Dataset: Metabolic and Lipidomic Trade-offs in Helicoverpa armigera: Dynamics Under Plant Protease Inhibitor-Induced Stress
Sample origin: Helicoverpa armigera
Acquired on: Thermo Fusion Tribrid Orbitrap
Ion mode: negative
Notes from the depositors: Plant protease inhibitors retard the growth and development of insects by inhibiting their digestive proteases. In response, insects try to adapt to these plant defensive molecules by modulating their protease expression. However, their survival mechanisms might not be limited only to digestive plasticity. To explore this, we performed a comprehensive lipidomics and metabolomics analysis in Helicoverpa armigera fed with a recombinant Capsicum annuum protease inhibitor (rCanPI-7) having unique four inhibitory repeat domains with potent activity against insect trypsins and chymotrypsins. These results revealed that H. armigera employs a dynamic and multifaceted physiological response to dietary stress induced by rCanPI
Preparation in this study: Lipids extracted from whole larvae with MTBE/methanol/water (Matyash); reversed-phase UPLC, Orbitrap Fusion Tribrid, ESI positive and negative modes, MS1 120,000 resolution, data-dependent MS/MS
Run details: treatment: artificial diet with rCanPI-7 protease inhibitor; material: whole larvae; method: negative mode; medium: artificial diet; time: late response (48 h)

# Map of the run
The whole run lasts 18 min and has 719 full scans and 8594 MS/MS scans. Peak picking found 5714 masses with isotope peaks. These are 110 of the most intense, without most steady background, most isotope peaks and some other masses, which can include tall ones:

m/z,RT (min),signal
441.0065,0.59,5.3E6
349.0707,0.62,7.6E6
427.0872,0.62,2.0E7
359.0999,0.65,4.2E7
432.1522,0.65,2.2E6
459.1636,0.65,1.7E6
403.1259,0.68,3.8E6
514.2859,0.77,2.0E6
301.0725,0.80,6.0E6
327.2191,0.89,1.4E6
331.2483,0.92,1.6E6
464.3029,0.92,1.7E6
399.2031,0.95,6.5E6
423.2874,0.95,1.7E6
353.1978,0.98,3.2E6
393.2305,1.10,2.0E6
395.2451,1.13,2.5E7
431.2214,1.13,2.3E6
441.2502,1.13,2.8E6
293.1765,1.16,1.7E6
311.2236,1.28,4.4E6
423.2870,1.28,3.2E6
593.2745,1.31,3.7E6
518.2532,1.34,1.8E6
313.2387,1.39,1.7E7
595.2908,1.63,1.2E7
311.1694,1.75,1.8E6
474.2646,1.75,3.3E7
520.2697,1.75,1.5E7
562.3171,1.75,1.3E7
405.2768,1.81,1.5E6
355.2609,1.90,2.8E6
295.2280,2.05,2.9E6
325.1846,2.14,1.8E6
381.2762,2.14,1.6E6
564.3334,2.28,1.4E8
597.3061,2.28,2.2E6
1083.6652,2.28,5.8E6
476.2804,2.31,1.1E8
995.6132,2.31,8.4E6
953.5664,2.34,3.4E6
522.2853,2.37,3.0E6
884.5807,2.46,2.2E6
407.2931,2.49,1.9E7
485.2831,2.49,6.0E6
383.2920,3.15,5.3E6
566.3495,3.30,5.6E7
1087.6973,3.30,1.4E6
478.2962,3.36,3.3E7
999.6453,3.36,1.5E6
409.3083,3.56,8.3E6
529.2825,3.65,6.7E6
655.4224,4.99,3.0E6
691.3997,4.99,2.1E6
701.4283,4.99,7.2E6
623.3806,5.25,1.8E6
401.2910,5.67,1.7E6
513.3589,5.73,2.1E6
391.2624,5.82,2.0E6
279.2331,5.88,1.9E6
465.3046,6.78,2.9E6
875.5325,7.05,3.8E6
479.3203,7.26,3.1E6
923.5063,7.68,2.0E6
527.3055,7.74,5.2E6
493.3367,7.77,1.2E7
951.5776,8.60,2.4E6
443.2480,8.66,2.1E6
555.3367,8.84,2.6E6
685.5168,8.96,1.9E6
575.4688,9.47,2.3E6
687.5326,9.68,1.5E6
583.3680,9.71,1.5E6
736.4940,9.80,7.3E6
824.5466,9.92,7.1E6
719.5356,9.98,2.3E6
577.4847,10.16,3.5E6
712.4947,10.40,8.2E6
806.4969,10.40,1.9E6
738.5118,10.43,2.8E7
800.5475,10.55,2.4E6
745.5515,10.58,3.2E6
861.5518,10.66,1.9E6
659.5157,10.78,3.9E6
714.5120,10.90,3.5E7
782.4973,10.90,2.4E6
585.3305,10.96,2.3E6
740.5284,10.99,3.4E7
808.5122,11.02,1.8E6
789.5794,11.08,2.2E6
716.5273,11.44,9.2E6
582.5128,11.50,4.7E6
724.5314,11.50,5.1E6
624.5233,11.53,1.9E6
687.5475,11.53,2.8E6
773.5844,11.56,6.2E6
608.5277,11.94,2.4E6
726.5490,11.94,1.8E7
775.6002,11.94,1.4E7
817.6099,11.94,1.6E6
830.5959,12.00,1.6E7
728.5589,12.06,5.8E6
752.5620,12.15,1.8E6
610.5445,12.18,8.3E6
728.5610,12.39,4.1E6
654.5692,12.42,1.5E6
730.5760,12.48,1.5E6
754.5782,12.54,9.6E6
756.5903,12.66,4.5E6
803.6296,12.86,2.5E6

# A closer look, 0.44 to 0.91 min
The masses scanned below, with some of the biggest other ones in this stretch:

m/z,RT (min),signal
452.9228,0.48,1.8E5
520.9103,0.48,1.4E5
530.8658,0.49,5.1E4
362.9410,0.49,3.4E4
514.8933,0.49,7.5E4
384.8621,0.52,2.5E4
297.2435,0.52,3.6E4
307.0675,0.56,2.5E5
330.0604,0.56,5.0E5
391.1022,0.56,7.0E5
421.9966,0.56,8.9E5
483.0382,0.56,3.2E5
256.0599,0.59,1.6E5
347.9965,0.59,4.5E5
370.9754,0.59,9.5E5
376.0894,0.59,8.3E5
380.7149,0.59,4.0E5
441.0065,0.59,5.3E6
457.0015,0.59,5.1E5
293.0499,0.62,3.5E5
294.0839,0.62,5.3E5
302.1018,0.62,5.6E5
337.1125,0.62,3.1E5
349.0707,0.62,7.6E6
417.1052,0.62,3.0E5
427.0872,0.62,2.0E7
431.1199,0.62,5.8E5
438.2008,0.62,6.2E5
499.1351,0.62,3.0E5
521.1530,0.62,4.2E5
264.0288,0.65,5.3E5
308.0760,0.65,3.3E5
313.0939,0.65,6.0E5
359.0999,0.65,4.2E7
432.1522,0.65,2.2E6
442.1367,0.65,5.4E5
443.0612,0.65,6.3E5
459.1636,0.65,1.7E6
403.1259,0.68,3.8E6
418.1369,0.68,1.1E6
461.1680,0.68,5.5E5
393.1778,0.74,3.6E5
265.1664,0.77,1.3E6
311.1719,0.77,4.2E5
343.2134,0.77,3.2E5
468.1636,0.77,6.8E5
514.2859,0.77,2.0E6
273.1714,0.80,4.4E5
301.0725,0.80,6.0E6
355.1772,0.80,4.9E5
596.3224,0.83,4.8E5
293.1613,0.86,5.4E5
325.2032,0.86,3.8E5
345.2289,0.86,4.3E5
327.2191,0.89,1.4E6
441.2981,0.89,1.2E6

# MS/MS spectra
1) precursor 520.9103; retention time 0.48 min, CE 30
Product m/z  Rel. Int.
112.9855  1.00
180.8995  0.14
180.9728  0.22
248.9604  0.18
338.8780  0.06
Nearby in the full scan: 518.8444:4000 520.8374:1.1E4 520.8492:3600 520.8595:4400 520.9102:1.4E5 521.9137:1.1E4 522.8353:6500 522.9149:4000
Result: Likely inorganic or metal-containing ion.

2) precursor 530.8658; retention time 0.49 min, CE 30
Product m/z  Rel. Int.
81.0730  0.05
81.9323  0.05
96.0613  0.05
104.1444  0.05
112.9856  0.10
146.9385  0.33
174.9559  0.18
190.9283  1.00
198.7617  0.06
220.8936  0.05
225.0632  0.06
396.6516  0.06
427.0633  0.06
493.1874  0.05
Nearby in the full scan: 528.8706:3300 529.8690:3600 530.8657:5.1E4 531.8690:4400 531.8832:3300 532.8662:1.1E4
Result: Likely inorganic or metal-containing ion.

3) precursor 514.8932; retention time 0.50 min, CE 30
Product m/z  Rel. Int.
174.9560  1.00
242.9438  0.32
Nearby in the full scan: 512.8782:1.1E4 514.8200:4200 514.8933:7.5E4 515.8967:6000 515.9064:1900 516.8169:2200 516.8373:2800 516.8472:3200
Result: Likely inorganic or metal-containing ion. This scan alone may not settle the call.

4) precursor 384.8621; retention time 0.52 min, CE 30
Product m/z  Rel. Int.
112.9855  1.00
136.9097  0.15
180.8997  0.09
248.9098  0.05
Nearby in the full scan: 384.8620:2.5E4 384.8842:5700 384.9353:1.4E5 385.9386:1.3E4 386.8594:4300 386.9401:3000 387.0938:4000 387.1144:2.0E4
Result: Likely inorganic or metal-containing ion. The spectrum may be mixed.

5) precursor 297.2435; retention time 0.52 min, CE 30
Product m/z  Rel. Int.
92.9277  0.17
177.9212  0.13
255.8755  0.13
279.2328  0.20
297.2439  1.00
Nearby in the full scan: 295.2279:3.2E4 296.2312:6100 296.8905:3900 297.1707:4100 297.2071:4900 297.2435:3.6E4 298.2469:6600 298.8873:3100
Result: Composition C18H33O3-; not identified further.

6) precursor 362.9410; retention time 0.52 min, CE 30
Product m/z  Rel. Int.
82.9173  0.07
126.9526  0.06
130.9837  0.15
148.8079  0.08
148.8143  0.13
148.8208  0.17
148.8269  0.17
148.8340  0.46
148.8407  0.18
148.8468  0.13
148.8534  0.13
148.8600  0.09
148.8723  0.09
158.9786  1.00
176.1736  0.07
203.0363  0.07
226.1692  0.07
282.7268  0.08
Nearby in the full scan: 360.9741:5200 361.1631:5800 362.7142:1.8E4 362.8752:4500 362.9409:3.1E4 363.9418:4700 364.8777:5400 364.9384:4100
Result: Likely inorganic or metal-containing ion.

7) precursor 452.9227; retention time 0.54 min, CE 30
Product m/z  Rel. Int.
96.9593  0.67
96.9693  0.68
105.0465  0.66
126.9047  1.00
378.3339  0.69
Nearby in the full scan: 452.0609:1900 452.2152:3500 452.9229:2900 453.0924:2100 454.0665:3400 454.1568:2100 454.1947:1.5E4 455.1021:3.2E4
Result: Likely inorganic or metal-containing ion.

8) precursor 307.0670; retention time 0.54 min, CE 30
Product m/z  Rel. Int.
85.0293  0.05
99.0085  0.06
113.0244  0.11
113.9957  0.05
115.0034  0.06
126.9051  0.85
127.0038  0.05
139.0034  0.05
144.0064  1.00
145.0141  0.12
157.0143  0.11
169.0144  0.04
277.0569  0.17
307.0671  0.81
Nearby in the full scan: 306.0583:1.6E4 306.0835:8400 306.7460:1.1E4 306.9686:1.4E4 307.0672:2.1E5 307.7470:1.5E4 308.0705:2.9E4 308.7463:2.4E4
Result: Mass differences fit CH2O to 277.0569, C6H10O5 to 145.0141.

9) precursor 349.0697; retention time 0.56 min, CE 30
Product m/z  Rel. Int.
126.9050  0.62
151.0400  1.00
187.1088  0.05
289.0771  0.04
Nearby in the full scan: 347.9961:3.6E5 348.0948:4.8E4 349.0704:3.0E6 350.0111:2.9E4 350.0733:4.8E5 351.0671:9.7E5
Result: C14H18ClO8-; most likely C14H18O8 as [M+Cl]-. No structure assigned.
Chance of each structure for C14H18O8 [M+Cl]-: COC(=O)c1ccc(OC2OC(CO)C(O)C(O)C2O)cc1: 0.49 | COC(=O)c1cccc(OC2OC(CO)C(O)C(O)C2O)c1: 0.05 | none of these: 0.46
Assigned peaks: 151.0400: C8H7O3-

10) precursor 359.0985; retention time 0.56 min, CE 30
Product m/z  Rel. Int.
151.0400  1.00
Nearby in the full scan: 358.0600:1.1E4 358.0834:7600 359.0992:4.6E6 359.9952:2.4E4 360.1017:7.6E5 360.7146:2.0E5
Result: Elutes with scan 9, and together they fit one molecule, C14H18O8, as [M+Cl]- there and [M+HCOO]- here. Tentatively COC(=O)c1ccc(OC2OC(CO)C(O)C(O)C2O)cc1 or a related isomer (C14H18O8, [M+HCOO]-). Likely class: Organooxygen compounds.
Assigned peaks: 151.0400: C8H7O3-

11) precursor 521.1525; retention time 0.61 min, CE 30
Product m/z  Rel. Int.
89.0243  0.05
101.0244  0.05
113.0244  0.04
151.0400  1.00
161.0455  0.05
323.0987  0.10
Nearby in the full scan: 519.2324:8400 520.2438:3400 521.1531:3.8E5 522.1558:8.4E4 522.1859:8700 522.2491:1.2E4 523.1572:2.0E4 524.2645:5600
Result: Composition C21H29O15-; not identified further.
Assigned peaks: 89.0243: C3H5O3- | 101.0244: C4H5O3- | 113.0244: C5H5O3- | 151.0400: C8H7O3- | 161.0455: C6H9O5- | 323.0987: C12H19O10-

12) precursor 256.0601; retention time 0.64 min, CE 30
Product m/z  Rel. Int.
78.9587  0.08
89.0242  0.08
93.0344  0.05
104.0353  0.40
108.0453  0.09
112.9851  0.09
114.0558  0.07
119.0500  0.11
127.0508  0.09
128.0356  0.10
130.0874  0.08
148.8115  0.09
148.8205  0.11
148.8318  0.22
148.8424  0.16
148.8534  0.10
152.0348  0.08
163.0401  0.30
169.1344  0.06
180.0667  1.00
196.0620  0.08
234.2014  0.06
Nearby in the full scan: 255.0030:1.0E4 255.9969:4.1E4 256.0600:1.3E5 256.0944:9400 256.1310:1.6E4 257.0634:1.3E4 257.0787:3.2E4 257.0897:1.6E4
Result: No confident match or formula.

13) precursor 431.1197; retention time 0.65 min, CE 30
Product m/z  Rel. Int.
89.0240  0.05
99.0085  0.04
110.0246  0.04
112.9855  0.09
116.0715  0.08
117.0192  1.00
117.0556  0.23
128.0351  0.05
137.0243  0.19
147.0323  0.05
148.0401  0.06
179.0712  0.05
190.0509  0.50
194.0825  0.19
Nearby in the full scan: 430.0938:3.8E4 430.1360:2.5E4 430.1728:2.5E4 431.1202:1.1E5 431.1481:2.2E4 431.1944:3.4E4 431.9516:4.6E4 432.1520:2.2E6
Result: Ion formula probably C18H23O12-.
Assigned peaks: 89.0240: C3H5O3- | 99.0085: C4H3O3- | 117.0192: C4H5O4- | 117.0556: C5H9O3- | 137.0243: C7H5O3- | 179.0712: C10H11O3-

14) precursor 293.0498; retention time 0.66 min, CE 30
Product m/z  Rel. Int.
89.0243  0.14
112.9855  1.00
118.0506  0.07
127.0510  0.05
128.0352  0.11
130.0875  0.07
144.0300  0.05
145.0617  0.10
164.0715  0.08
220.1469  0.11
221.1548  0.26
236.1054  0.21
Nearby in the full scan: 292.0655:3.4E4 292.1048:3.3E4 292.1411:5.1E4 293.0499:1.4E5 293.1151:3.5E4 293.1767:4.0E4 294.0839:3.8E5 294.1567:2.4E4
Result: Mass differences fit C6H12O6 to 112.9855. The spectrum may be mixed.

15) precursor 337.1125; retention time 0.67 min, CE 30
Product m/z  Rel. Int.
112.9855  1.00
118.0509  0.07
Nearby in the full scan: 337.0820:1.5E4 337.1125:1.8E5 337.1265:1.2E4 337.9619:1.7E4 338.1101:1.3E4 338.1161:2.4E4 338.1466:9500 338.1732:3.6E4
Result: Ion formula probably C13H21O10-. This ion alone may not settle the call. Much of the strong signal is not assigned to this ion.

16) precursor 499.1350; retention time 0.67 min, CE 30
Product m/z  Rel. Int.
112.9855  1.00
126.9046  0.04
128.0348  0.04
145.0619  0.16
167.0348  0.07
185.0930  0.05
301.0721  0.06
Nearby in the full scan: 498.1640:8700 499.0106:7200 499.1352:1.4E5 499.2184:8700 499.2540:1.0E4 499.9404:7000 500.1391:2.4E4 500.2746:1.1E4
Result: C22H22F3N2O8-; most likely C20H22N2O6 as [M+CF3COO]-. No structure assigned. This ion alone may not settle the call.
Assigned peaks: 112.9855: C2F3O2- | 128.0348: C5H6NO3- | 145.0619: C5H9N2O3- | 167.0348: C8H7O4- | 185.0930: C8H13N2O3-

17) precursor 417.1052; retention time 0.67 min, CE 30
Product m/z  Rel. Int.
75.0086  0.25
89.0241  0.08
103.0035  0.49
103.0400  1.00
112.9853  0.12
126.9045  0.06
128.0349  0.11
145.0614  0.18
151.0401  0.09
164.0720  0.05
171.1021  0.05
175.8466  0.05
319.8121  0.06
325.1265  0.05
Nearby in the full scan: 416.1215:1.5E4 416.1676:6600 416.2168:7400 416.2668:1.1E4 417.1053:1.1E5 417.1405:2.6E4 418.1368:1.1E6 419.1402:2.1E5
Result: Unknown.

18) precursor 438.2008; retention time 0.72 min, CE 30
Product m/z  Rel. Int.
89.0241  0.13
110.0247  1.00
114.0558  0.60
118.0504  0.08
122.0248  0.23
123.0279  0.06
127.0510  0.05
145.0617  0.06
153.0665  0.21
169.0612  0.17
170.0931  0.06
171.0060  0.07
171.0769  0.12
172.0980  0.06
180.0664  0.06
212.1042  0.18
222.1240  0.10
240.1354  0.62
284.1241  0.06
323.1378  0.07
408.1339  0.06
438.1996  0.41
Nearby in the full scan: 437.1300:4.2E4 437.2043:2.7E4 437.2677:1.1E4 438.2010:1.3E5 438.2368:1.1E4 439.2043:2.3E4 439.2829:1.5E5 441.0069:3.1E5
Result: Ion formula probably C19H28N5O7-.
Assigned peaks: 89.0241: C3H5O3- | 110.0247: C5H4NO2- | 114.0558: C5H8NO2- | 118.0504: C4H8NO3- | 122.0248: C6H4NO2- | 127.0510: C5H7N2O2- | 145.0617: C5H9N2O3- | 153.0665: C7H9N2O2- | 169.0612: C7H9N2O3- | 170.0931: C7H12N3O2- | 171.0769: C7H11N2O3- | 172.0980: C8H14NO3- | 180.0664: C9H10NO3- | 212.1042: C9H14N3O3- | 222.1240: C11H16N3O2- | 240.1354: C11H18N3O3- | 284.1241: C12H18N3O5- | 438.1996: C19H28N5O7- precursor

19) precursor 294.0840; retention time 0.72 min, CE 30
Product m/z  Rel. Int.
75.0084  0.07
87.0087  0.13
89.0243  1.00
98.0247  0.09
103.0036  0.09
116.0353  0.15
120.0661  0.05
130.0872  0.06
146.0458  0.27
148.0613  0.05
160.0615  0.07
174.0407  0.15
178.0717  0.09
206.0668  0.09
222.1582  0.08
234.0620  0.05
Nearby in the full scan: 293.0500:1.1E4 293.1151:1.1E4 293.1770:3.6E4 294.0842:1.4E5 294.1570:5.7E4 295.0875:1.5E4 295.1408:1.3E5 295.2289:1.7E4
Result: C10H16NO9-; most likely C10H17NO9 as [M-H]-. No structure assigned.
Assigned peaks: 75.0084: C2H3O3- | 87.0087: C3H3O3- | 89.0243: C3H5O3- | 98.0247: C4H4NO2- | 103.0036: C3H3O4- | 116.0353: C4H6NO3- | 120.0661: C4H10NO3- | 130.0872: C6H12NO2- | 146.0458: C5H8NO4- | 148.0613: C5H10NO4- | 160.0615: C6H10NO4- | 174.0407: C6H8NO5- | 178.0717: C6H12NO5- | 206.0668: C7H12NO6- | 234.0620: C8H12NO7-

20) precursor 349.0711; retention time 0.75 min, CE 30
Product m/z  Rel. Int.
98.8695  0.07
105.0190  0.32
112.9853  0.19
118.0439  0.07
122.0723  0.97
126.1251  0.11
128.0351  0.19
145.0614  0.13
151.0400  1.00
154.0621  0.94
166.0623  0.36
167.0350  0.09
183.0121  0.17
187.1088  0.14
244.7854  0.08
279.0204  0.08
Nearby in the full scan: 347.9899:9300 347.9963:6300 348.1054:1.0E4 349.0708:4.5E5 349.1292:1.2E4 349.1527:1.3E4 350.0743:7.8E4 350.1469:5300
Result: Appears at about the same time as scan 10, and the two masses fit one molecule, C14H18O8, as [M+HCOO]- there and [M+Cl]- here. So this ion is probably C14H18ClO8-.

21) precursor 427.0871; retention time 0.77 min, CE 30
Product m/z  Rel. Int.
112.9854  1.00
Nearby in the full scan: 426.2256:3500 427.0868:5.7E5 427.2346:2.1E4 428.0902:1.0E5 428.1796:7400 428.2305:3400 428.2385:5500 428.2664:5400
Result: This mass peaks at the same time as that of scan 10, and together they fit one molecule, C14H18O8, as [M+HCOO]- there and [M+HCOO+HCOONa]- here. That would make the ion C16H20NaO12-.
Assigned peaks: 112.9854: C2H2NaO4-

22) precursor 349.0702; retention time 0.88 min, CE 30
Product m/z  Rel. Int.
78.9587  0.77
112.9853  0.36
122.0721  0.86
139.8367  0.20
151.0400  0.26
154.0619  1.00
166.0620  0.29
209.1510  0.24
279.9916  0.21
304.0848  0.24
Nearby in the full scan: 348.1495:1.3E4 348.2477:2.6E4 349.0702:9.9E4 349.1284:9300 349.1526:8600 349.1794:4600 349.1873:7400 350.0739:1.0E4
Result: This mass peaks at the same time as that of scan 10, and the two masses fit one molecule, C14H18O8, as [M+HCOO]- there and [M+Cl]- here. Without that clue: Not annotated.

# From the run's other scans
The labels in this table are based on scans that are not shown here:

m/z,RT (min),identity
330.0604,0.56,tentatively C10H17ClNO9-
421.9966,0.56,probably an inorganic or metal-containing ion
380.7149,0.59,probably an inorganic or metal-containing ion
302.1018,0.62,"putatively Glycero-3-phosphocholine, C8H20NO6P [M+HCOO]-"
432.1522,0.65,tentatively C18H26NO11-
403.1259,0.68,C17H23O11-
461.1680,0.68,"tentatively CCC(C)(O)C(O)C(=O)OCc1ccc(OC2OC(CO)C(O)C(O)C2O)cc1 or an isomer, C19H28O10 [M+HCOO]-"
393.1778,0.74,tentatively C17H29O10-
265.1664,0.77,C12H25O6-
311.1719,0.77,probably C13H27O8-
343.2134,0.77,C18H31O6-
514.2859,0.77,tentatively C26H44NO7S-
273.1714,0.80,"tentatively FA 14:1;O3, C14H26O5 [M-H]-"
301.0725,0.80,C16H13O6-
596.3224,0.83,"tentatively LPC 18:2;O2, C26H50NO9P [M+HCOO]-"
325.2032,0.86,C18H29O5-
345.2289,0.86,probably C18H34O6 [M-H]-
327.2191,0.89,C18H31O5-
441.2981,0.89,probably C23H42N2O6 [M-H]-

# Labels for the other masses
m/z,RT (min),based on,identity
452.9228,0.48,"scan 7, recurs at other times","probably an inorganic or metal-containing ion (perhaps background, or a peak's tail)"
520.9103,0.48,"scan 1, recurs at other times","probably an inorganic or metal-containing ion (perhaps background, or a peak's tail)"
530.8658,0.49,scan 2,probably an inorganic or metal-containing ion
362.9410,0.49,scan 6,probably an inorganic or metal-containing ion
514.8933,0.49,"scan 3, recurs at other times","probably an inorganic or metal-containing ion (perhaps background, or a peak's tail)"
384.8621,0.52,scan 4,probably an inorganic or metal-containing ion
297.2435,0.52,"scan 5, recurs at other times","probably C18H33O3- (perhaps background, or a peak's tail)"
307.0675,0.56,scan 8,unknown
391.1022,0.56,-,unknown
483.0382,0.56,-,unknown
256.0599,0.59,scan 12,unknown
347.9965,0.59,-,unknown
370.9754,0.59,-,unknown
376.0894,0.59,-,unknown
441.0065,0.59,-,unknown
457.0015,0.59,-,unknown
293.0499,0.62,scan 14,unknown
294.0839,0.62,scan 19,probably C10H17NO9 [M-H]-
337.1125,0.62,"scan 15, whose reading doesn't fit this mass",unknown
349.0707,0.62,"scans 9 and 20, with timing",probably [M+Cl]- of the molecule that gives 359.0999 (tentatively COC(=O)c1ccc(OC2OC(CO)C(O)C(O)C2O)cc1 or an isomer)
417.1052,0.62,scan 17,unknown
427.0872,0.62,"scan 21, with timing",probably [M+HCOO+HCOONa]- of the molecule that gives 359.0999 (tentatively COC(=O)c1ccc(OC2OC(CO)C(O)C(O)C2O)cc1 or an isomer)
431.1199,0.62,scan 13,tentatively C18H23O12-
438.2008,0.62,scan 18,tentatively C19H28N5O7-
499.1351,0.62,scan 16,probably C20H22N2O6 [M+CF3COO]-
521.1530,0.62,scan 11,C21H29O15-
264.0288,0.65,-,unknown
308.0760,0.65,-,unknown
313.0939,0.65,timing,probably [M-H]- of the molecule that gives 359.0999 (tentatively COC(=O)c1ccc(OC2OC(CO)C(O)C(O)C2O)cc1 or an isomer)
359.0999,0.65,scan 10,"tentatively COC(=O)c1ccc(OC2OC(CO)C(O)C(O)C2O)cc1 or an isomer, C14H18O8 [M+HCOO]-"
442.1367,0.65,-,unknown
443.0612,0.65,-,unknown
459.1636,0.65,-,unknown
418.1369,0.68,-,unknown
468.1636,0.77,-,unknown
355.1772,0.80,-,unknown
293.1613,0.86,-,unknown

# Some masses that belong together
- At 0.65 min, 4 masses probably come from one molecule, tentatively COC(=O)c1ccc(OC2OC(CO)C(O)C(O)C2O)cc1 or an isomer (C14H18O8): 359.0999 [M+HCOO]-, 313.0939 [M-H]-, 349.0707 [M+Cl]- and 427.0872 [M+HCOO+HCOONa]-.